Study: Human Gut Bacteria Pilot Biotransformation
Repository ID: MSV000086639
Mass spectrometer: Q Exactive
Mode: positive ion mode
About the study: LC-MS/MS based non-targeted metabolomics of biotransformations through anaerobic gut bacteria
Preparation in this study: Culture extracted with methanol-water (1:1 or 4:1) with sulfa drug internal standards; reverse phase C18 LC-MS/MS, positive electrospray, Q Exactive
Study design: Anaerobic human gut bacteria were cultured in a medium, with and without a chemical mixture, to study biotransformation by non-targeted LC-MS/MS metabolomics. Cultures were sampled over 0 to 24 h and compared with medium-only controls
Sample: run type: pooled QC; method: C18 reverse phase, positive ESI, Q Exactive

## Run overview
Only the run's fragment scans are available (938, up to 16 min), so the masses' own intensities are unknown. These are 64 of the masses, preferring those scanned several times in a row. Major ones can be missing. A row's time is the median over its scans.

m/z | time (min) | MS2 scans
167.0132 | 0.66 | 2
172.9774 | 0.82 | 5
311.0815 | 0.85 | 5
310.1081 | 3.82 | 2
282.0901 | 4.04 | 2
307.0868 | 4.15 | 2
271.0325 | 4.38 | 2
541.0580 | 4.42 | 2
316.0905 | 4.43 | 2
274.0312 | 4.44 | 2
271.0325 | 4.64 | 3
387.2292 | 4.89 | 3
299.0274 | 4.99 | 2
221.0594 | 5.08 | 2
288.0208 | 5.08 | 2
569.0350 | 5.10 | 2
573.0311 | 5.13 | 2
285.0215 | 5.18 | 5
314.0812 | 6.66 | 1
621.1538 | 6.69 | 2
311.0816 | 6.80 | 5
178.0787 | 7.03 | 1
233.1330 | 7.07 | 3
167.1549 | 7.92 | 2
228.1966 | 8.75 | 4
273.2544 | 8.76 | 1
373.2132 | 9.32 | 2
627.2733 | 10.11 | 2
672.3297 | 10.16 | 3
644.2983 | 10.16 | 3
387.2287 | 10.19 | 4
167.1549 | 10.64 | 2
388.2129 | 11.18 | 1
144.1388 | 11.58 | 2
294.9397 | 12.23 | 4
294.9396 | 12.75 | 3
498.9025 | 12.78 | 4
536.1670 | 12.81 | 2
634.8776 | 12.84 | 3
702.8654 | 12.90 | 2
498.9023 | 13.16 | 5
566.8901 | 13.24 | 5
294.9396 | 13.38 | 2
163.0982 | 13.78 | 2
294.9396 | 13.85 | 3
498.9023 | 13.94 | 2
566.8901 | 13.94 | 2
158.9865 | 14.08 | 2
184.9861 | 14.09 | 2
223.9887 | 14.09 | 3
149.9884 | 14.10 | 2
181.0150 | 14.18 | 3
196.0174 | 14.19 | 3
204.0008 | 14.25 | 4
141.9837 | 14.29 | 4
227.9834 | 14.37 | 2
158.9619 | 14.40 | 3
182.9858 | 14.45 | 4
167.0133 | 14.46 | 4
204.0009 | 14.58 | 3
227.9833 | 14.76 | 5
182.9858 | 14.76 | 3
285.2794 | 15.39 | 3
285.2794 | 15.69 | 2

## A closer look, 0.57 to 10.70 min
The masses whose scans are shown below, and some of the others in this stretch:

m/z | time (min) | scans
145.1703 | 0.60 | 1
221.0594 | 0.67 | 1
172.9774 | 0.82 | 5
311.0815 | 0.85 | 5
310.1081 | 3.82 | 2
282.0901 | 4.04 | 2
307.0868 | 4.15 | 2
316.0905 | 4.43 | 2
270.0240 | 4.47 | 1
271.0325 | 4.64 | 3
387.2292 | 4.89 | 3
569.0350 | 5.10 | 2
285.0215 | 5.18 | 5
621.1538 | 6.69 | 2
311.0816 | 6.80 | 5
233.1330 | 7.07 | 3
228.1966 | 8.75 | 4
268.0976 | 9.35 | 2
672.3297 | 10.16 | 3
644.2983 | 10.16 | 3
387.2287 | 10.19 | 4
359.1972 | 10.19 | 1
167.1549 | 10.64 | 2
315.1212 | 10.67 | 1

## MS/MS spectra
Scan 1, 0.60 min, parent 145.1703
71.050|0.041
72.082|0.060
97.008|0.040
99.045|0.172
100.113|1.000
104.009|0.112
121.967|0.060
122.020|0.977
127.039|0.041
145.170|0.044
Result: Likely formula C8H20N2 ([M+H]+, ion C8H21N2+). Much of the strong signal is not assigned to this ion.

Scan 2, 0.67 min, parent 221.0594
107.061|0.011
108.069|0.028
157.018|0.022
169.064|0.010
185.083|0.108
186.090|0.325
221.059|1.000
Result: Likely formula C10H9ClN4 ([M+H]+, ion C10H10ClN4+). Estimated probability 0.76.
Ranked candidates for C10H9ClN4 [M+H]+: 0.22 4-N-(6-chloropyridazin-3-yl)benzene-1,4-diamine, Nc1ccc(Nc2ccc(Cl)nn2)cc1; 0.03 Nc1ccc(Nc2nccc(Cl)n2)cc1 (in silico); 0.75 other
Peak formulas, by exact mass: 221.059 = precursor; 186.090 = C10H10N4+•; 185.083 = C10H9N4+ (HCl lost)

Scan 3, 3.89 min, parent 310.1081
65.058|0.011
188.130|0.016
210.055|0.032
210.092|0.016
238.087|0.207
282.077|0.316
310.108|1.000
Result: Best ion formula, uncertain: C18H16NO4+. Estimated probability 0.58.
Peak formulas, by exact mass: 310.108 = precursor; 282.077 = C16H12NO4+ (C2H4 lost); 238.087 = C15H12NO2+ (C3H4O2 lost); 210.092 = C14H12NO+ (C4H4O3 lost)

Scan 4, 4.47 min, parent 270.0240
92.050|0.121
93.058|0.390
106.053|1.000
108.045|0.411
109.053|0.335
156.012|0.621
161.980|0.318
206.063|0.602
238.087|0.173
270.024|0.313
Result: Low-mass fragments fit 108.045 C6H6NO+.

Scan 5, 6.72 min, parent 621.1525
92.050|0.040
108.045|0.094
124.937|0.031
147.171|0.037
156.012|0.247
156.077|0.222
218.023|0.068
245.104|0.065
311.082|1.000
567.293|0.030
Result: The ion at 311.082 would be the monomer if this is a proton-bound dimer. Low-mass fragments fit 156.077 C6H10N3O2+, 108.045 C6H6NO+.

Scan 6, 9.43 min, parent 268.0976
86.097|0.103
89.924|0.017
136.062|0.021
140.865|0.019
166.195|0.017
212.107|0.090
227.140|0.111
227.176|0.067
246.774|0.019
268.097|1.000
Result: Best ion formula, uncertain: C16H14NO3+.

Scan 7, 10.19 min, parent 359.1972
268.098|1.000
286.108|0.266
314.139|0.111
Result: Best ion formula, uncertain: C20H27N2O4+. Much of the strong signal is not assigned to this ion.

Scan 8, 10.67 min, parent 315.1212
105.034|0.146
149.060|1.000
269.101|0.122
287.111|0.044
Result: Likely formula C16H20O5 ([M+Na]+, ion C16H20NaO5+). This scan alone may not settle the call. Estimated probability 0.73.
Ranked candidates for C16H20O5 [M+Na]+: 0.31 2-[2-(2-prop-2-ynoxyethoxy)ethoxy]ethyl benzoate, C#CCOCCOCCOCCOC(=O)c1ccccc1; 0.69 other
Peak formulas, by exact mass: 149.060 = C9H9O2+ (C7H11NaO3 lost); 105.034 = C7H5O+

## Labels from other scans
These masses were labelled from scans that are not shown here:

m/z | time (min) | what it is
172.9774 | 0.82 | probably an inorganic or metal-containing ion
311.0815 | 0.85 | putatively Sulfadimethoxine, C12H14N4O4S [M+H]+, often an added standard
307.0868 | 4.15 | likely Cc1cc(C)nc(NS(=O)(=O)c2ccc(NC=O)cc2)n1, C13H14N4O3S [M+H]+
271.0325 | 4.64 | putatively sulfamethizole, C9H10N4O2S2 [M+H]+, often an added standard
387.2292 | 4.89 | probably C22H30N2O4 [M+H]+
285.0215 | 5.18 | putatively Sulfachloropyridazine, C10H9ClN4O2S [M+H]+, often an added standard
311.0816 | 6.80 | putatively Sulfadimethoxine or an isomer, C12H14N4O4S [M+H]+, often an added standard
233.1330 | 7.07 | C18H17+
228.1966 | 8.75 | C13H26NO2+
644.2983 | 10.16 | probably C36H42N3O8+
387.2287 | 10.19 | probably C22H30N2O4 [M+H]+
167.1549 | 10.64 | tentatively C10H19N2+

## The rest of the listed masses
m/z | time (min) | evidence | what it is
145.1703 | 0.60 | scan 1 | probably C8H20N2 [M+H]+ (the spectrum may be mixed)
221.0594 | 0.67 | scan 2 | probably C10H9ClN4 [M+H]+
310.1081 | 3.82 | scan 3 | tentatively C18H16NO4+
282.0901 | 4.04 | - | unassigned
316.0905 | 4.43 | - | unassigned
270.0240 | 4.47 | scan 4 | unassigned
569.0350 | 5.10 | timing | probably [2M+H]+ of the molecule that gives 285.0215 (putatively Sulfachloropyridazine), often an added standard
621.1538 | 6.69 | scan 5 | unassigned
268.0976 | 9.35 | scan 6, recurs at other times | tentatively C16H14NO3+ (perhaps background, or a peak's tail)
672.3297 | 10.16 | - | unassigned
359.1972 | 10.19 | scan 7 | tentatively C20H27N2O4+ (the spectrum may be mixed)
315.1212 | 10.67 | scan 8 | probably C16H20O5 [M+Na]+

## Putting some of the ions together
- At 5.18 min, 2 masses probably come from one molecule, putatively Sulfachloropyridazine (C10H9ClN4O2S), often an added standard: 285.0215 [M+H]+ and 569.0350 [2M+H]+.